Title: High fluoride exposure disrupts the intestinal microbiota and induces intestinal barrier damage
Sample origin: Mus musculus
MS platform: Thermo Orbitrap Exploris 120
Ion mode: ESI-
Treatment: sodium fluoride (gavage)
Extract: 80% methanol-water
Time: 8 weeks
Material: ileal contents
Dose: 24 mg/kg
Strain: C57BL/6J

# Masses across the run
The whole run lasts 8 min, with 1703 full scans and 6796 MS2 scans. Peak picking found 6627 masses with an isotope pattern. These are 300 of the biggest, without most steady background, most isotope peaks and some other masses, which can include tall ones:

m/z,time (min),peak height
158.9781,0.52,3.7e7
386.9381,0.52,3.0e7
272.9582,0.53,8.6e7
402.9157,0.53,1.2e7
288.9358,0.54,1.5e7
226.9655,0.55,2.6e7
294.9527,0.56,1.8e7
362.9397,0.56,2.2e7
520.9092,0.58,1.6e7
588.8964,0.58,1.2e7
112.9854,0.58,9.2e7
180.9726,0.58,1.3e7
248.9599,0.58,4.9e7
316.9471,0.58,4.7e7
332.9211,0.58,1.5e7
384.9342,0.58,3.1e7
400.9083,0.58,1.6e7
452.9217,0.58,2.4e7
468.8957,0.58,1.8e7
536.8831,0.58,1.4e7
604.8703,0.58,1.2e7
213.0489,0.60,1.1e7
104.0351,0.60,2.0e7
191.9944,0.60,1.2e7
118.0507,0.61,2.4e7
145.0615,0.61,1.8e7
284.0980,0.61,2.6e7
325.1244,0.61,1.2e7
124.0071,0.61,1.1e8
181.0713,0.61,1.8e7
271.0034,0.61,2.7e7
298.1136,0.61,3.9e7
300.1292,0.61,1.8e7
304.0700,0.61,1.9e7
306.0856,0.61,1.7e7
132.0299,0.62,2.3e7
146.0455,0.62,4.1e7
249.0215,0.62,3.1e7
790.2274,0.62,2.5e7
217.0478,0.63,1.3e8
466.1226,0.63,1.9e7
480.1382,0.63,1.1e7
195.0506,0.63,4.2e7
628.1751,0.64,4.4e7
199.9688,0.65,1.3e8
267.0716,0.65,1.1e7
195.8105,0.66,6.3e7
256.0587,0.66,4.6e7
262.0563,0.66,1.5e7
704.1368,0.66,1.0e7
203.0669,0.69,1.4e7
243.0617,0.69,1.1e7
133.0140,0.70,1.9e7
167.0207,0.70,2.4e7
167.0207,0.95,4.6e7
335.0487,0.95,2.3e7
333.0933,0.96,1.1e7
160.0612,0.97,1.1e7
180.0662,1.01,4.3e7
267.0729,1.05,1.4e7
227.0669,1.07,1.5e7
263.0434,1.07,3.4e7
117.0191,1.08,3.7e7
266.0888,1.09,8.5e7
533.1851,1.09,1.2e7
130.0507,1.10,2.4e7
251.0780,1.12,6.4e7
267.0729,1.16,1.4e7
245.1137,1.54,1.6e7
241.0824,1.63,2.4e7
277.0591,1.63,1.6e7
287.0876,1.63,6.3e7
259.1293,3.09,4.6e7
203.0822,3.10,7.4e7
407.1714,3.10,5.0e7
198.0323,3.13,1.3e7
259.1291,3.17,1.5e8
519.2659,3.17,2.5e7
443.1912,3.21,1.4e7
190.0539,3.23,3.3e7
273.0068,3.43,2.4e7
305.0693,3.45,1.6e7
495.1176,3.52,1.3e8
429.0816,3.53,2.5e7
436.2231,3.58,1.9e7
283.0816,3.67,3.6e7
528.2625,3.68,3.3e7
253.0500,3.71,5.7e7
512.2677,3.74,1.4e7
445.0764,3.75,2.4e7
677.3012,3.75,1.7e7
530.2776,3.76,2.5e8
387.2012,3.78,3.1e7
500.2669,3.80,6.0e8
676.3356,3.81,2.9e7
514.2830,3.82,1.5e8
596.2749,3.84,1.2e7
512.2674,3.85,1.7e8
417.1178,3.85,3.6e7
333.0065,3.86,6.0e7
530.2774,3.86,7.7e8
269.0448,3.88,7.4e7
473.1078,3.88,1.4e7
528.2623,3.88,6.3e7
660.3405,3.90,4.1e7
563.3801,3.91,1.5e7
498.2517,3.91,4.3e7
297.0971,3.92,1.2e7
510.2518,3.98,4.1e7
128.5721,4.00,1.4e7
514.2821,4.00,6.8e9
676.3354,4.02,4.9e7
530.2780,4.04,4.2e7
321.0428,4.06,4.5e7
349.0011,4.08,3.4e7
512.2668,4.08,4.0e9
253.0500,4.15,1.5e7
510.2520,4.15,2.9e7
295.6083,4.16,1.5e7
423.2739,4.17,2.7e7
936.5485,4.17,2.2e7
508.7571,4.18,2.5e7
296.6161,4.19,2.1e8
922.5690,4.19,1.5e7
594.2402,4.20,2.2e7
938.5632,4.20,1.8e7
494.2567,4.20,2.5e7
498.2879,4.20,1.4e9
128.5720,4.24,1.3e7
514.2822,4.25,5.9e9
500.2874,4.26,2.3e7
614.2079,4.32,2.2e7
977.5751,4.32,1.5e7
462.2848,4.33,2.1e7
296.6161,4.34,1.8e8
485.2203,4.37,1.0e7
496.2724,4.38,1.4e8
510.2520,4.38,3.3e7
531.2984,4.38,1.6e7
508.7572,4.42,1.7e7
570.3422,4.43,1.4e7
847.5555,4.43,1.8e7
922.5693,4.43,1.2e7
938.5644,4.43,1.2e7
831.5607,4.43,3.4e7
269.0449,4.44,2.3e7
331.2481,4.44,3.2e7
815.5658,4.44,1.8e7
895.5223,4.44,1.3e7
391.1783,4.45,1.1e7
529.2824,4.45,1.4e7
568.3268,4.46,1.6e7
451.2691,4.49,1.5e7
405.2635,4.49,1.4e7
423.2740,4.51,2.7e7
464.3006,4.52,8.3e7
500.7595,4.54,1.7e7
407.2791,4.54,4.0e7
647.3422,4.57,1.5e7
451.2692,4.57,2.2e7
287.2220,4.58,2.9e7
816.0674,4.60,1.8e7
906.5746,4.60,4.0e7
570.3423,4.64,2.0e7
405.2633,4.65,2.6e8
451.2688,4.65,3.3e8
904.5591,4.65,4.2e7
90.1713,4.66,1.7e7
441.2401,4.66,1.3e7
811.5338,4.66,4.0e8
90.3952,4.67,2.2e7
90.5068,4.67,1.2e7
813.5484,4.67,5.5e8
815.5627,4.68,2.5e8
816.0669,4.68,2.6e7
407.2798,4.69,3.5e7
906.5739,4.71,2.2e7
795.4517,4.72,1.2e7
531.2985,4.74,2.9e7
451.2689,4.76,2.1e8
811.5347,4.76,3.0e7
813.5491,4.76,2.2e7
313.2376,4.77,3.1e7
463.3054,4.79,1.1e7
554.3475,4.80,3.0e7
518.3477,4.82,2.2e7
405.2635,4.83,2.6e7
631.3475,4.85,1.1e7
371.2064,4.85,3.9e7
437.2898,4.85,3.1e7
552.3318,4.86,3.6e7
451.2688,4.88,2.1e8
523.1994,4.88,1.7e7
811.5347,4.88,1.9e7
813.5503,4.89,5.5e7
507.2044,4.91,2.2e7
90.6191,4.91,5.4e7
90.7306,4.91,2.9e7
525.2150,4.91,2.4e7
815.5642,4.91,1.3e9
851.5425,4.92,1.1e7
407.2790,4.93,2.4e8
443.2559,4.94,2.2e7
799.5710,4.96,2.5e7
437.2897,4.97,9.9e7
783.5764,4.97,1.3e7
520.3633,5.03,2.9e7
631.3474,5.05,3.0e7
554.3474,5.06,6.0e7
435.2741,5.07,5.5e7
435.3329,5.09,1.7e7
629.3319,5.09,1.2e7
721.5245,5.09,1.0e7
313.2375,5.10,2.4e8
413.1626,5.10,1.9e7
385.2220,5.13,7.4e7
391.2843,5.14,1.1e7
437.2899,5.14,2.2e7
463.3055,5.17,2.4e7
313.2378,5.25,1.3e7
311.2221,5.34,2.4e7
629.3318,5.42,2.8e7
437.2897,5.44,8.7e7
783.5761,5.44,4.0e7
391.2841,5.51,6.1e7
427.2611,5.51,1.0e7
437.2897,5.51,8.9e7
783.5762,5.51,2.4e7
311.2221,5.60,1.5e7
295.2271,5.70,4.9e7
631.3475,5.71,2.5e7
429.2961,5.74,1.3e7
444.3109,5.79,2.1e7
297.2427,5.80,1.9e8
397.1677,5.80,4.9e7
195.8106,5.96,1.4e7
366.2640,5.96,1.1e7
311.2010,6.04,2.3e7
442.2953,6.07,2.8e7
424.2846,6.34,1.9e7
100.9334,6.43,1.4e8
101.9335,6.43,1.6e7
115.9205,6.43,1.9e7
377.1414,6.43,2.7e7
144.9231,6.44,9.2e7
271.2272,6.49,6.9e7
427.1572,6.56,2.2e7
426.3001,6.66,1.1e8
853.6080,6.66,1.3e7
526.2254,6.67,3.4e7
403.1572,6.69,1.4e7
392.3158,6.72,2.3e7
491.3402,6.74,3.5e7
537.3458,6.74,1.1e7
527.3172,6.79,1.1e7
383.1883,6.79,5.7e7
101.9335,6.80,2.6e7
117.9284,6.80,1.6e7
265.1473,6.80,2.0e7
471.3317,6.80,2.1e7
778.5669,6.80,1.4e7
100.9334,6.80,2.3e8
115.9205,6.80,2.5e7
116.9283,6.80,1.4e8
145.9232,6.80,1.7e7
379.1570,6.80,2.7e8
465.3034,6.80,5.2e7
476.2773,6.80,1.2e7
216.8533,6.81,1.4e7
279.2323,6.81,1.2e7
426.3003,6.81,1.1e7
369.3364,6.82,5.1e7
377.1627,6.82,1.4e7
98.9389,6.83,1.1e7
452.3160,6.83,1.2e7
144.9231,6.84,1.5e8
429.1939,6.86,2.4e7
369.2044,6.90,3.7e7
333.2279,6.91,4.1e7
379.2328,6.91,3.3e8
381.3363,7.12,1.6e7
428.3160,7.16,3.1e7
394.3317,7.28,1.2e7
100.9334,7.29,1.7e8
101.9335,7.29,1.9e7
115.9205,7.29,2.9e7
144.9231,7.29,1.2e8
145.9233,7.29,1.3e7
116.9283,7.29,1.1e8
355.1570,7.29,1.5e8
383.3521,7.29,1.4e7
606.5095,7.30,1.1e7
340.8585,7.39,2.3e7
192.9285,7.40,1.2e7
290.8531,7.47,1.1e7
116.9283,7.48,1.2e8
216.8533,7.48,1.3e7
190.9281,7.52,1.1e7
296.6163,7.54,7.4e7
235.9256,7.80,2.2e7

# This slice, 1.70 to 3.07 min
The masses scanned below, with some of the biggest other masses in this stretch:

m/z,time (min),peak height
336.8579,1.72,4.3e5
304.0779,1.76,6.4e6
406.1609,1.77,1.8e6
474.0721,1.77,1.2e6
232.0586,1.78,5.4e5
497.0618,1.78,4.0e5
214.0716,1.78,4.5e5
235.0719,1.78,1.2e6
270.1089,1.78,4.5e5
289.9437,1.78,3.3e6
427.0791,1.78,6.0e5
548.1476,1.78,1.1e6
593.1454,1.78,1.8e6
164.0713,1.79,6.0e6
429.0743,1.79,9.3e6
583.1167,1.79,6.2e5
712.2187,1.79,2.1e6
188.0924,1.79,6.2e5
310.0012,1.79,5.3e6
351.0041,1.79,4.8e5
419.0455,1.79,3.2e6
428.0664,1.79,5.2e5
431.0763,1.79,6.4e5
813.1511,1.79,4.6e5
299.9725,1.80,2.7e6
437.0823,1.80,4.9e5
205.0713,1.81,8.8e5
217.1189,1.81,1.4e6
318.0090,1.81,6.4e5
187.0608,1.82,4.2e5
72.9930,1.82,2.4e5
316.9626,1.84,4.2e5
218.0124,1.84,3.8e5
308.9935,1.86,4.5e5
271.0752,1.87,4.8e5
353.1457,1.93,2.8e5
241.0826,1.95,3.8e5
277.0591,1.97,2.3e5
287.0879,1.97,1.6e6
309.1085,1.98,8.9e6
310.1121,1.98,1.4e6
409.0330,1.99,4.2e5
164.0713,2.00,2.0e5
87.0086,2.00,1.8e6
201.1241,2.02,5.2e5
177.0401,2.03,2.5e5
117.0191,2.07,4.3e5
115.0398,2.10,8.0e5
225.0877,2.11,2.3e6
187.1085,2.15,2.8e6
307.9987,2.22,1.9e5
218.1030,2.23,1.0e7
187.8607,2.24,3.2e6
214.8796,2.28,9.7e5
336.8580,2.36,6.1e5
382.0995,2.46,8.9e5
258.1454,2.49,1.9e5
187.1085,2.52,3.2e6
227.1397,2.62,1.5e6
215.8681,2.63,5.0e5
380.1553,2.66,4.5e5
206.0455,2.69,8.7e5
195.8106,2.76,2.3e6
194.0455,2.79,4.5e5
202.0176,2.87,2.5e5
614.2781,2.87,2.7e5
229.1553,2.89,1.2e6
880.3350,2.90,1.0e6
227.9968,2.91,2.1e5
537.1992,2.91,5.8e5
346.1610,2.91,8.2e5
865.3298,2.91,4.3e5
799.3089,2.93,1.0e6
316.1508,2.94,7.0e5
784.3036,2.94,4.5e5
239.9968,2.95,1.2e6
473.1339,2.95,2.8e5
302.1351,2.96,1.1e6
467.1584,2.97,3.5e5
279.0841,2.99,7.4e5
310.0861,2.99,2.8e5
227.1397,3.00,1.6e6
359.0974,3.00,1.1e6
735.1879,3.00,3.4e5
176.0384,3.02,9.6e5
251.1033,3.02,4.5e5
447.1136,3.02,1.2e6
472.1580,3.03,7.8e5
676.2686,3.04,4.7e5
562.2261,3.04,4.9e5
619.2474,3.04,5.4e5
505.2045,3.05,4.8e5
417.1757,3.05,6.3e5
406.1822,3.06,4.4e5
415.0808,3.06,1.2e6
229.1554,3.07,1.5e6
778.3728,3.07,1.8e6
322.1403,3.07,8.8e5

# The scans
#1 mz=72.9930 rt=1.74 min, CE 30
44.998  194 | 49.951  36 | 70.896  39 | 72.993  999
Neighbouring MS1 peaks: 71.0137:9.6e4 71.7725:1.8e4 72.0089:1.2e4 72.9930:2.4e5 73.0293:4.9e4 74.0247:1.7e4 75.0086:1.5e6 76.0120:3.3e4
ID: Ion formula C2HO3-; adduct and structure open.
Peak formulas, by exact mass:
72.993 = C2HO3- precursor
44.998 = CHO2- loss of CO

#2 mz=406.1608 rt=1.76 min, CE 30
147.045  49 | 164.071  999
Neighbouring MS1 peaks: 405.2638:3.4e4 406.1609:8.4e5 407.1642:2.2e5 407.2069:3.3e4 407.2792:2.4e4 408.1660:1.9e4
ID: Best ion formula, uncertain: C19H24N3O7-. A better scan would help confirm this.
Peak formulas, by exact mass:
164.071 = C9H10NO2-
147.045 = C9H7O2-

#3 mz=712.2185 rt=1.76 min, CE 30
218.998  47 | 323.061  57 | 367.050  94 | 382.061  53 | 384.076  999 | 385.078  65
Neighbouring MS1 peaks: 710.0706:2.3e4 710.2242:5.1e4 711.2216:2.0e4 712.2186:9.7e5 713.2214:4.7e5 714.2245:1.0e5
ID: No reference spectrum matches. Formula candidates: C21H48NO21P2-, score 0.55. Assuming C21H48NO21P2-: fragments: 382.061 C16H18NO6P2-, 323.061 C11H15O11-, 218.998 C7H9O4P2-.

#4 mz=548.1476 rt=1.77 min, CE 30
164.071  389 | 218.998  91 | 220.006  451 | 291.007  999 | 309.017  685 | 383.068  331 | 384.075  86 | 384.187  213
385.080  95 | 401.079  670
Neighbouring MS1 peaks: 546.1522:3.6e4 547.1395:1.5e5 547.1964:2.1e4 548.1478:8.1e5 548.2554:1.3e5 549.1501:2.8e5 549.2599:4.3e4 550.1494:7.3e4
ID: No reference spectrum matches. No confident formula.

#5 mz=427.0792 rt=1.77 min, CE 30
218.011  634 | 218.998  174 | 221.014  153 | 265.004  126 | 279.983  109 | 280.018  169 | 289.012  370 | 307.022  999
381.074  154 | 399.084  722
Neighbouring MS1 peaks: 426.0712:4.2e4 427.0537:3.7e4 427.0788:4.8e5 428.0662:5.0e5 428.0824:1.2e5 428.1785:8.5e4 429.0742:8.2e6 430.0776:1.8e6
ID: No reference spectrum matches. No confident formula. Mass differences fit CO to 399.084, CH2O2 to 381.074.

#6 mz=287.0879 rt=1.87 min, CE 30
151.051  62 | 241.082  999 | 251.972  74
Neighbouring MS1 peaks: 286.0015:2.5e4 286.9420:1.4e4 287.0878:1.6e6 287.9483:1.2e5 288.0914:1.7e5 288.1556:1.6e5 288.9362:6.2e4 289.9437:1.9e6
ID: Ion formula C11H15N2O7-; adduct and structure open. Likely class: Pyrimidine nucleosides.
Peak formulas, by exact mass:
241.082 = C10H13N2O5- loss of CH2O2
151.051 = C7H7N2O2-

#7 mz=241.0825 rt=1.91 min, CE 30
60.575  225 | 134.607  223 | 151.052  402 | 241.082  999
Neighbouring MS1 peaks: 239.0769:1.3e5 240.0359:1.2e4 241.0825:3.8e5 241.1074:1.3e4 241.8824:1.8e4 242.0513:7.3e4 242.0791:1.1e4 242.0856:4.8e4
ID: Ion formula C10H13N2O5-; adduct and structure open. A better scan would help confirm this.

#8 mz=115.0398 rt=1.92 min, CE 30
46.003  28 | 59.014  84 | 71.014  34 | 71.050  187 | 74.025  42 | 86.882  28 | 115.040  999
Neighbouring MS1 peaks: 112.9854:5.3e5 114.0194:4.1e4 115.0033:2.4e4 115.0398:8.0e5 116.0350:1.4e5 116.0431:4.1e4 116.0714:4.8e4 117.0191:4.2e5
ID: Ion C5H7O3-, likely [M-H]- of C5H8O3; structure open.
Structure candidates for C5H8O3 [M-H]-, most likely first:
5-oxopentanoate, O=CCCCC(=O)O: 0.34
other: 0.66
Peak formulas, by exact mass:
115.040 = C5H7O3- precursor
71.050 = C4H7O- loss of CO2
71.014 = C3H3O2- loss of C2H4O
59.014 = C2H3O2- loss of C3H4O

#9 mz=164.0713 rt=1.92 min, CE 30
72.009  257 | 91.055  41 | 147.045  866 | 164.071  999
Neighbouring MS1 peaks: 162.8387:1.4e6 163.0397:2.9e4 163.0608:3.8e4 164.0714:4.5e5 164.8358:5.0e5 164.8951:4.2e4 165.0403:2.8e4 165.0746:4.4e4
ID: Ion formula C9H10NO2-; adduct and structure open. Likely class: Carboxylic acids and derivatives. Possibly formed in the source.
Peak formulas, by exact mass:
164.071 = C9H10NO2- precursor
147.045 = C9H7O2- loss of NH3
91.055 = C7H7- loss of C2H3NO2
72.009 = C2H2NO2- loss of C7H8

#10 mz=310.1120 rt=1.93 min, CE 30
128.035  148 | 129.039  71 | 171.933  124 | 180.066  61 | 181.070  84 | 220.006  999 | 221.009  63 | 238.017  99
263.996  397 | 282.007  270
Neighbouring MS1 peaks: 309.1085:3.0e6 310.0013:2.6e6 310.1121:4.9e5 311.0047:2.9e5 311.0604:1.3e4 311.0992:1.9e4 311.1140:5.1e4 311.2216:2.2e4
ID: Ion formula C14H17N2O6-; adduct and structure open. The selected precursor is its M+1 isotope peak. The spectrum may be mixed.

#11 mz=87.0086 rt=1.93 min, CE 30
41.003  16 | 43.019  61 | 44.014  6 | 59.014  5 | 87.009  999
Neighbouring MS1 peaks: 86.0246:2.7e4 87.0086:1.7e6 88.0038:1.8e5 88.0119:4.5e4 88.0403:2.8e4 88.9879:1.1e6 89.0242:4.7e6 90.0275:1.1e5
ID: Ion formula C3H3O3-; adduct and structure open.
Peak formulas, by exact mass:
87.009 = C3H3O3- precursor
59.014 = C2H3O2- loss of CO
43.019 = C2H3O- loss of CO2
41.003 = C2HO- loss of CH2O2

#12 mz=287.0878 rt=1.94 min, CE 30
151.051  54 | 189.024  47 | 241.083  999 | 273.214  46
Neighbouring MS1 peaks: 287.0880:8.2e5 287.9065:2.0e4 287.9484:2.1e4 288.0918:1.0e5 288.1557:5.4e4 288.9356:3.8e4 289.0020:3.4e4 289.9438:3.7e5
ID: Ion formula C11H15N2O7-; adduct and structure open. Likely class: Pyrimidine nucleosides.
Peak formulas, by exact mass:
241.083 = C10H13N2O5- loss of CH2O2
151.051 = C7H7N2O2-

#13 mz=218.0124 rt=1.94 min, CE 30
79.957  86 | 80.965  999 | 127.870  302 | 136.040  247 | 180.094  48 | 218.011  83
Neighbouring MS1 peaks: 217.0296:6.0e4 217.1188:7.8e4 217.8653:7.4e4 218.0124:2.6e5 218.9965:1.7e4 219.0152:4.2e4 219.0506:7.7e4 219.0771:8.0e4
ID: Ion formula C7H8NO5S-; adduct and structure open.
Peak formulas, by exact mass:
218.011 = C7H8NO5S- precursor
136.040 = C7H6NO2- loss of H2O3S
80.965 = HO3S-

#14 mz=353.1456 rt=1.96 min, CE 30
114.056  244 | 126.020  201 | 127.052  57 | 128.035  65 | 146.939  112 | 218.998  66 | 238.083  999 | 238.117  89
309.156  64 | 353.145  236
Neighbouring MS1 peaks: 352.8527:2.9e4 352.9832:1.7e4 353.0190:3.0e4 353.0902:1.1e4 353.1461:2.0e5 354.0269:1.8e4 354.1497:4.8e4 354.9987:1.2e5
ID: Ion formula C15H21N4O6-; adduct and structure open. Likely class: Polypeptides.
Peak formulas, by exact mass:
353.145 = C15H21N4O6- precursor
309.156 = C14H21N4O4- loss of CO2
238.083 = C10H12N3O4-
128.035 = C5H6NO3-
127.052 = C5H7N2O2-
126.020 = C5H4NO3-
114.056 = C5H8NO2-

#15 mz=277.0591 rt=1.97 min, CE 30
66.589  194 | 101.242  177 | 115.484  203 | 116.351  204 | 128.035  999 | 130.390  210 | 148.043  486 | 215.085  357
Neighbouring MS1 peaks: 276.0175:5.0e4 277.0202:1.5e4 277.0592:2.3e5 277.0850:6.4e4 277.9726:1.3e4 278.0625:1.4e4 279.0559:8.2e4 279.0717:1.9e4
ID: Best ion formula, uncertain: C10H14ClN2O5-. A better scan would help confirm this. Much of the strong signal is not assigned to this ion.

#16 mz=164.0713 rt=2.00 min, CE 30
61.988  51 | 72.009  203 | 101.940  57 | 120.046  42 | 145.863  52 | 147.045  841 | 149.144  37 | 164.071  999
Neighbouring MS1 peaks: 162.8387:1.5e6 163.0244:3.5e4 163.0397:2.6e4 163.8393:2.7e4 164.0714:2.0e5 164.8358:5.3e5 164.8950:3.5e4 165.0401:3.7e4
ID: Ion C9H10NO2-, likely [M-H]- of C9H11NO2; structure open.
Structure candidates for C9H11NO2 [M-H]-, most likely first:
Phenylalanine, NC(Cc1ccccc1)C(=O)O: 0.13
other: 0.87
Peak formulas, by exact mass:
164.071 = C9H10NO2- precursor
147.045 = C9H7O2- loss of NH3
120.046 = C7H6NO- loss of C2H4O
72.009 = C2H2NO2- loss of C7H8

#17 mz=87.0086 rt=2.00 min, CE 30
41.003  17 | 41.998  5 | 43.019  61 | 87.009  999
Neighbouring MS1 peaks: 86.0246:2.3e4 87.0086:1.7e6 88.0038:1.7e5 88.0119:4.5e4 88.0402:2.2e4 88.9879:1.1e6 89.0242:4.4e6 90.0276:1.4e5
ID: Ion formula C3H3O3-; adduct and structure open.
Peak formulas, by exact mass:
87.009 = C3H3O3- precursor
43.019 = C2H3O- loss of CO2
41.003 = C2HO- loss of CH2O2

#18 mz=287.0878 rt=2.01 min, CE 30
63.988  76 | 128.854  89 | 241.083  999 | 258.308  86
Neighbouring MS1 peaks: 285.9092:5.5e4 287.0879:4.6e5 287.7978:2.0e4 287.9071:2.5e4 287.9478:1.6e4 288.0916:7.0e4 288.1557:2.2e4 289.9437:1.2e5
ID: Ion formula C11H15N2O7-; adduct and structure open.
Peak formulas, by exact mass:
241.083 = C10H13N2O5- loss of CH2O2

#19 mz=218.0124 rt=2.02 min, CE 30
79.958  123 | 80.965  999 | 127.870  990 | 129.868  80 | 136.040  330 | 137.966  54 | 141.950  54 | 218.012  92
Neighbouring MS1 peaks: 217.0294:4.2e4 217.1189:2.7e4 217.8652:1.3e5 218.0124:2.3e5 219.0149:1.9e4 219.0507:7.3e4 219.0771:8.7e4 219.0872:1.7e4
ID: Ion formula C7H8NO5S-; adduct and structure open.
Peak formulas, by exact mass:
218.012 = C7H8NO5S- precursor
136.040 = C7H6NO2- loss of H2O3S
80.965 = HO3S-

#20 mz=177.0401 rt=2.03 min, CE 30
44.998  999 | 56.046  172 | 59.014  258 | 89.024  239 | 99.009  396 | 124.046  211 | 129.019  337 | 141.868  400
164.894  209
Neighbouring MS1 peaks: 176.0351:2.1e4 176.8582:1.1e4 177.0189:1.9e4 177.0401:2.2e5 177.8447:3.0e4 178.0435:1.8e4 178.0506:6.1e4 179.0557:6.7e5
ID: Ion formula C6H9O6-; adduct and structure open.
Peak formulas, by exact mass:
129.019 = C5H5O4- loss of CH4O2
99.009 = C4H3O3- loss of C2H6O3
89.024 = C3H5O3- loss of C3H4O3
59.014 = C2H3O2-
44.998 = CHO2-

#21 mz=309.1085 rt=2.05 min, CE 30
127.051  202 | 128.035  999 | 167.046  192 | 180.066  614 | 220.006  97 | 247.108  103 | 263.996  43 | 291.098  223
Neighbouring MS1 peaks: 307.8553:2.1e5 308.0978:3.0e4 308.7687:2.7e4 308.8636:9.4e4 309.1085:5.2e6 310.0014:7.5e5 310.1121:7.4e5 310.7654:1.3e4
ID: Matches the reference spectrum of Glutamyltyrosine. Formula C14H18N2O6, ion [M-H]-, structure NC(CCC(O)=NC(Cc1ccc(O)cc1)C(=O)O)C(=O)O. Belongs to Organic acids and derivatives > Carboxylic acids and derivatives.
Peak formulas, by exact mass:
291.098 = C14H15N2O5- loss of H2O
247.108 = C13H15N2O3- loss of CH2O3
180.066 = C9H10NO3-
167.046 = C7H7N2O3-
128.035 = C5H6NO3-
127.051 = C5H7N2O2-

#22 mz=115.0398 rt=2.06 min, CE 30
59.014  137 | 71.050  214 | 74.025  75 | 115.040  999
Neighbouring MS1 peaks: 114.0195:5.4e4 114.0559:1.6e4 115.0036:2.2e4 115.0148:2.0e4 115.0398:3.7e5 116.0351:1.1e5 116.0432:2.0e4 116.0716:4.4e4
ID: Ion C5H7O3-, likely [M-H]- of C5H8O3; structure open.
Structure candidates for C5H8O3 [M-H]-, most likely first:
5-oxopentanoate, O=CCCCC(=O)O: 0.22
3-hydroxypent-3-enoic acid, CC=C(O)CC(=O)O: 0.09
4-hydroxypent-2-enoic acid, CC(O)C=CC(=O)O: 0.03
other: 0.66
Peak formulas, by exact mass:
115.040 = C5H7O3- precursor
71.050 = C4H7O- loss of CO2
59.014 = C2H3O2- loss of C3H4O

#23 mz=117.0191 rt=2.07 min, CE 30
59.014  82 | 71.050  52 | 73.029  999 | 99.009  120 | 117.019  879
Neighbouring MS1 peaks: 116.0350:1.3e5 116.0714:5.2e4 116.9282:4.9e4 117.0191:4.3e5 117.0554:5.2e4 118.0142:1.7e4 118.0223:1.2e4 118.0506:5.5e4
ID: Ion formula C4H5O4-; adduct and structure open.
Peak formulas, by exact mass:
117.019 = C4H5O4- precursor
99.009 = C4H3O3- loss of H2O
73.029 = C3H5O2- loss of CO2
59.014 = C2H3O2- loss of C2H2O2

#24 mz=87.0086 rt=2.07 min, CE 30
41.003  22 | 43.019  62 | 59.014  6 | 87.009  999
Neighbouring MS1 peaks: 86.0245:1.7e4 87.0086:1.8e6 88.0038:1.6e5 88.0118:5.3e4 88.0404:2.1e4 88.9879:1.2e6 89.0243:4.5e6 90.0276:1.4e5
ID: Ion formula C3H3O3-; adduct and structure open.
Peak formulas, by exact mass:
87.009 = C3H3O3- precursor
59.014 = C2H3O2- loss of CO
43.019 = C2H3O- loss of CO2
41.003 = C2HO- loss of CH2O2

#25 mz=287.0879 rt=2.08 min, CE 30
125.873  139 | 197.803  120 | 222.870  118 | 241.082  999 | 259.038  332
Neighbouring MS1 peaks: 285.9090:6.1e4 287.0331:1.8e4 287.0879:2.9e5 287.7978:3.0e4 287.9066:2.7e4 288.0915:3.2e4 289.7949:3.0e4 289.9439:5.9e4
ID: Ion formula C11H15N2O7-; adduct and structure open.
Peak formulas, by exact mass:
241.082 = C10H13N2O5- loss of CH2O2

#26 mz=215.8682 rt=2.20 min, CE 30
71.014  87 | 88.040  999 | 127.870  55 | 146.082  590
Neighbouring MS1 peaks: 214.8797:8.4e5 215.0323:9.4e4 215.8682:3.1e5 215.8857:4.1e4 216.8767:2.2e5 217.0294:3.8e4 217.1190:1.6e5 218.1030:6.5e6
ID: Reads as inorganic or metal-containing ion. A better scan would help confirm this.

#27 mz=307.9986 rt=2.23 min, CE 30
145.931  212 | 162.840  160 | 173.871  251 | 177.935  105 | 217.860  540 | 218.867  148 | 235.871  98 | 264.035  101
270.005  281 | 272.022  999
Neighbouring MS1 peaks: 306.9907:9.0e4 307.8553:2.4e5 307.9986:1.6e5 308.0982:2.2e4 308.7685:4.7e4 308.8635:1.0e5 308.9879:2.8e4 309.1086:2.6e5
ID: Reads as inorganic or metal-containing ion. The spectrum may be mixed.

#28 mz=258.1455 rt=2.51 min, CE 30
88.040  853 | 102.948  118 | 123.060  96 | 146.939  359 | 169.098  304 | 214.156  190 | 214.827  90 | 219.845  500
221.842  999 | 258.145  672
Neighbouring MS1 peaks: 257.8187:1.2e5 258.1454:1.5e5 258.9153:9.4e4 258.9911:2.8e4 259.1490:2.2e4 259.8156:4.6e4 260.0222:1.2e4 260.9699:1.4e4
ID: Ion C11H20N3O4-, likely [M-H]- of C11H21N3O4; structure open. The spectrum may be mixed.

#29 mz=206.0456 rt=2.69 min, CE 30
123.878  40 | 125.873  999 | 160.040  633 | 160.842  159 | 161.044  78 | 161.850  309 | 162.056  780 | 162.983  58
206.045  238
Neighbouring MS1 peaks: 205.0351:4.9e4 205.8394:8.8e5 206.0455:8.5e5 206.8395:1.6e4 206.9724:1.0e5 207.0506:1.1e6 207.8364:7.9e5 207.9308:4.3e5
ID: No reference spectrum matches. No confident formula. Mass differences fit CO2 to 162.056, CH2O2 to 160.040. The spectrum may be mixed.

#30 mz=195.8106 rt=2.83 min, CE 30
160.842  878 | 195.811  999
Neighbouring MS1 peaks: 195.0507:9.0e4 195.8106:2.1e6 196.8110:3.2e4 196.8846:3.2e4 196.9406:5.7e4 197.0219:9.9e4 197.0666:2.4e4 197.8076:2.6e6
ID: Reads as inorganic or metal-containing ion. A better scan would help confirm this.

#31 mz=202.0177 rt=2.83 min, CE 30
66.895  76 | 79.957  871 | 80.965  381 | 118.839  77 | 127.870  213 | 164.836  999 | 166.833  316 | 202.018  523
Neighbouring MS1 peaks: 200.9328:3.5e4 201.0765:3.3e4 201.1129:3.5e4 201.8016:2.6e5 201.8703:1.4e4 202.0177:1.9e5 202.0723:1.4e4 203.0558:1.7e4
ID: Ion C7H8NO4S-, likely [M-H]- of C7H9NO4S; structure open. The spectrum may be mixed.

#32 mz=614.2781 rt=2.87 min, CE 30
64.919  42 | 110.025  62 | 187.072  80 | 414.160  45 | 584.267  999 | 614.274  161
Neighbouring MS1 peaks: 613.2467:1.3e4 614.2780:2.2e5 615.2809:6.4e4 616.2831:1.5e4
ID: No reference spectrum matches. No confident formula. Mass differences fit CH2O to 584.267.

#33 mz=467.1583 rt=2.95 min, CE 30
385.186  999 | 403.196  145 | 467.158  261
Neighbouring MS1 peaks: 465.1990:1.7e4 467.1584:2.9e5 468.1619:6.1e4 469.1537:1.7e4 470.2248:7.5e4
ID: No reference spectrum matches. Formula candidates: C19H31O11S-, score 0.56. Assuming C19H31O11S-: assigned ions: 403.196 C19H31O9-, 385.186 C19H29O8-.

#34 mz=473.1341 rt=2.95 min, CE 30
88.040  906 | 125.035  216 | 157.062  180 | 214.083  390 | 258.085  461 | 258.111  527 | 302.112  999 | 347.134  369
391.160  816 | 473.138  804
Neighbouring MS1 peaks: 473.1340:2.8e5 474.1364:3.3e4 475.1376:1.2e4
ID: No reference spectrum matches. Formula candidates: C16H30N2O10PS-, score 0.15.

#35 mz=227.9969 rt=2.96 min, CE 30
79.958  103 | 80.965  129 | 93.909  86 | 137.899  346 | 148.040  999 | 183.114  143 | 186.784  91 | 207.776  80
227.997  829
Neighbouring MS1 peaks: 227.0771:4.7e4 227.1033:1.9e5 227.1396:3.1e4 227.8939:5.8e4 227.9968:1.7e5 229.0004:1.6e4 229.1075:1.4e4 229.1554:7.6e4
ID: Ion C8H6NO5S-, likely [M-H]- of C8H7NO5S; structure open. A better scan would help confirm this.
Structure candidates for C8H7NO5S [M-H]-, most likely first:
(5-hydroxy-1H-indol-6-yl) hydrogen sulfate, O=S(=O)(O)Oc1cc2[nH]ccc2cc1O: 0.12
3-hydroxyindolin-2-one sulfate, O=S(=O)(O)OC1C(O)=Nc2ccccc21: 0.09
5,6-dihydroxyindole-1-sulfonic acid, O=S(=O)(O)n1ccc2cc(O)c(O)cc21: 0.07
other: 0.72
Peak formulas, by exact mass:
227.997 = C8H6NO5S- precursor
148.040 = C8H6NO2- loss of SO3
80.965 = HO3S-

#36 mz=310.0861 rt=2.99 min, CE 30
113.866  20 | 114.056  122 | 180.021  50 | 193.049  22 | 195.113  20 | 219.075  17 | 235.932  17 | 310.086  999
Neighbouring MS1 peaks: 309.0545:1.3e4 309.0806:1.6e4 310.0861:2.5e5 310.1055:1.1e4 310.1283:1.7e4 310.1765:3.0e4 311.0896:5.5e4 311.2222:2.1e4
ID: [M-H]- of C13H17N3O4S; best candidate, uncertain: NC(Cc1c[nH]c2ccccc12)C(=O)NCCS(=O)(=O)O. Likely class: Carboxylic acids and derivatives. A better scan would help confirm this.
Structure candidates for C13H17N3O4S [M-H]-, most likely first:
NC(Cc1c[nH]c2ccccc12)C(=O)NCCS(=O)(=O)O: 0.51
other: 0.49
Peak formulas, by exact mass:
310.086 = C13H16N3O4S- precursor
195.113 = C10H15N2O2-
193.049 = C8H7N3O3-•
114.056 = C5H8NO2-

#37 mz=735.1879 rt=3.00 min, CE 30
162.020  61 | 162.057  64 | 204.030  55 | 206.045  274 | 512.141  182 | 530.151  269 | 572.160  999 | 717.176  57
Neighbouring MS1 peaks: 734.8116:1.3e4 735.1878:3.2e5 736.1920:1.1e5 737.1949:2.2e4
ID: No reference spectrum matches. No confident formula.

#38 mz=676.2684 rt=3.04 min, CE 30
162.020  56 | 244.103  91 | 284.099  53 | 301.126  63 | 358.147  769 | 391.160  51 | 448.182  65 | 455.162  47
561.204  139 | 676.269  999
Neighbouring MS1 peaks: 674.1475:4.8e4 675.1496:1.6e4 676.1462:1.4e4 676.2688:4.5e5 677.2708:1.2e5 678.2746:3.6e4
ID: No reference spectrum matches. Formula candidates: C36H42N3O8S-, score 0.19.

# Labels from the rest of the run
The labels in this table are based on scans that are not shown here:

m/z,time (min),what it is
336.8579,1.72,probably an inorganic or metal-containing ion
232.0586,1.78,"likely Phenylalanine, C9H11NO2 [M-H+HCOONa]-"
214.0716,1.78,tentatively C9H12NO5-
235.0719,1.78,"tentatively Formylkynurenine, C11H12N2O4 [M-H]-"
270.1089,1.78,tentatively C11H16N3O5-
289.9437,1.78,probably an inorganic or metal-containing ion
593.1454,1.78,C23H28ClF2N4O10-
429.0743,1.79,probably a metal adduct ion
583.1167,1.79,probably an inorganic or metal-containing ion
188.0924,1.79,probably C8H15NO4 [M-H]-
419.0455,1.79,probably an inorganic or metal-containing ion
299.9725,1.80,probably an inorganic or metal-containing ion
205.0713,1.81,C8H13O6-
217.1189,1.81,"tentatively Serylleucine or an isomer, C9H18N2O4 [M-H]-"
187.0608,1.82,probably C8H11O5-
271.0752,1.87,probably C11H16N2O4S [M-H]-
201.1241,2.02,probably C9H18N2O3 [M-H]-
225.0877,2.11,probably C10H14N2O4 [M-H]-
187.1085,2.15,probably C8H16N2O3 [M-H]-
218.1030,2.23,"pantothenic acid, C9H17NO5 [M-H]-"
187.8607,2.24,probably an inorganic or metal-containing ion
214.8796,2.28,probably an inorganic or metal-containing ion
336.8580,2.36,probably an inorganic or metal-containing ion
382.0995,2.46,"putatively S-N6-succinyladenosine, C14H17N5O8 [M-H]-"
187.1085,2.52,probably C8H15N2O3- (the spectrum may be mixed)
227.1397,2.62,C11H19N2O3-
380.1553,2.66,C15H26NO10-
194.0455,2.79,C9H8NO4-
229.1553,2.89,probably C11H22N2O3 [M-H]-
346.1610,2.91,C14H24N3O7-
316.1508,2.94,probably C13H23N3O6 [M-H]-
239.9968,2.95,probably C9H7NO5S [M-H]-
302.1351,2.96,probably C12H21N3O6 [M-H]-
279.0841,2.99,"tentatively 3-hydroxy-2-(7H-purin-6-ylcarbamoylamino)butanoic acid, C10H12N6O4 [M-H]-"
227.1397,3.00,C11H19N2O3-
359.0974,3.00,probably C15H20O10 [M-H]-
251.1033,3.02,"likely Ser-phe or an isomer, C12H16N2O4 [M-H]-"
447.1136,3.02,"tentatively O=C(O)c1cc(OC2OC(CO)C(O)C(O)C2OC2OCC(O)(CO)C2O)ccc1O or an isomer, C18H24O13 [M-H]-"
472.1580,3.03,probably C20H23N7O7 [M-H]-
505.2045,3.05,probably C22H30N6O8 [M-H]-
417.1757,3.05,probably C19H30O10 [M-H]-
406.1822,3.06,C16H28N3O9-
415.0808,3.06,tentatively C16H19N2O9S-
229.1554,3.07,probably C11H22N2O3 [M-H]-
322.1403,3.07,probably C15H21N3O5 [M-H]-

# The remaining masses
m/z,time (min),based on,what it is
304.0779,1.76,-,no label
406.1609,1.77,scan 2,tentatively C19H24N3O7-
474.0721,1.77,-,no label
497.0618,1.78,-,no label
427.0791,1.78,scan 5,no label
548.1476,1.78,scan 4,no label
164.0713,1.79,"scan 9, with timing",probably [M-H]- of the molecule that gives 232.0586 (likely Phenylalanine)
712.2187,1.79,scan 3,no label
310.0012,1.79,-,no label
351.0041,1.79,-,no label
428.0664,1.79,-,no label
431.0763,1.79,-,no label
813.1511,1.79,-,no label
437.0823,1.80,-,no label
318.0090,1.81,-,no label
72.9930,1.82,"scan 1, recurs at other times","C2HO3- (perhaps background, or a peak's tail)"
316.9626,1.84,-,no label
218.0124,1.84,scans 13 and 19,C7H8NO5S-
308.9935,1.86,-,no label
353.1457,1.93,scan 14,C15H21N4O6-
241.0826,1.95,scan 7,probably C10H13N2O5-
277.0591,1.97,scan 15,tentatively C10H14ClN2O5- (the spectrum may be mixed)
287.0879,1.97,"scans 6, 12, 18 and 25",C11H15N2O7-
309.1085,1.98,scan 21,"putatively Glutamyltyrosine, C14H18N2O6 [M-H]-"
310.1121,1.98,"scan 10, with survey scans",probably an isotope peak of 309.1085
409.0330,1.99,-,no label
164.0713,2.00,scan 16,probably C9H11NO2 [M-H]-
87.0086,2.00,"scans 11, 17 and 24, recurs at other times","C3H3O3- (perhaps background, or a peak's tail)"
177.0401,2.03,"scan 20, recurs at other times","C6H9O6- (perhaps background, or a peak's tail)"
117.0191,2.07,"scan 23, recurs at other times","C4H5O4- (perhaps background, or a peak's tail)"
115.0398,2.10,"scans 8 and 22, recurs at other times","probably C5H8O3 [M-H]- (perhaps background, or a peak's tail)"
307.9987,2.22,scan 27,probably an inorganic or metal-containing ion
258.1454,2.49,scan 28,probably C11H21N3O4 [M-H]- (the spectrum may be mixed)
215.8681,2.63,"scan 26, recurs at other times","probably an inorganic or metal-containing ion (perhaps background, or a peak's tail)"
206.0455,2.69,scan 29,no label
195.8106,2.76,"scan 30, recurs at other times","probably an inorganic or metal-containing ion (perhaps background, or a peak's tail)"
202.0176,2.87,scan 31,probably C7H9NO4S [M-H]- (the spectrum may be mixed)
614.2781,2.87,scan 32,no label
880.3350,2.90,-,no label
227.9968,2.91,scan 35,probably C8H7NO5S [M-H]-
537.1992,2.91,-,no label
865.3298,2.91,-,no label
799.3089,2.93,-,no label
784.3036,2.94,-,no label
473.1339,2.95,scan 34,no label
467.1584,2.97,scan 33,no label
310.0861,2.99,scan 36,"tentatively NC(Cc1c[nH]c2ccccc12)C(=O)NCCS(=O)(=O)O, C13H17N3O4S [M-H]-"
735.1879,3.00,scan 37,no label
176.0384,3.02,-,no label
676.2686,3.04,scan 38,no label
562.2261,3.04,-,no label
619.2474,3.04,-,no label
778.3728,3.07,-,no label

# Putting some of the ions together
- At 1.78 min, 2 masses probably come from one molecule, likely Phenylalanine (C9H11NO2): 232.0586 [M-H+HCOONa]- and 164.0713 [M-H]-.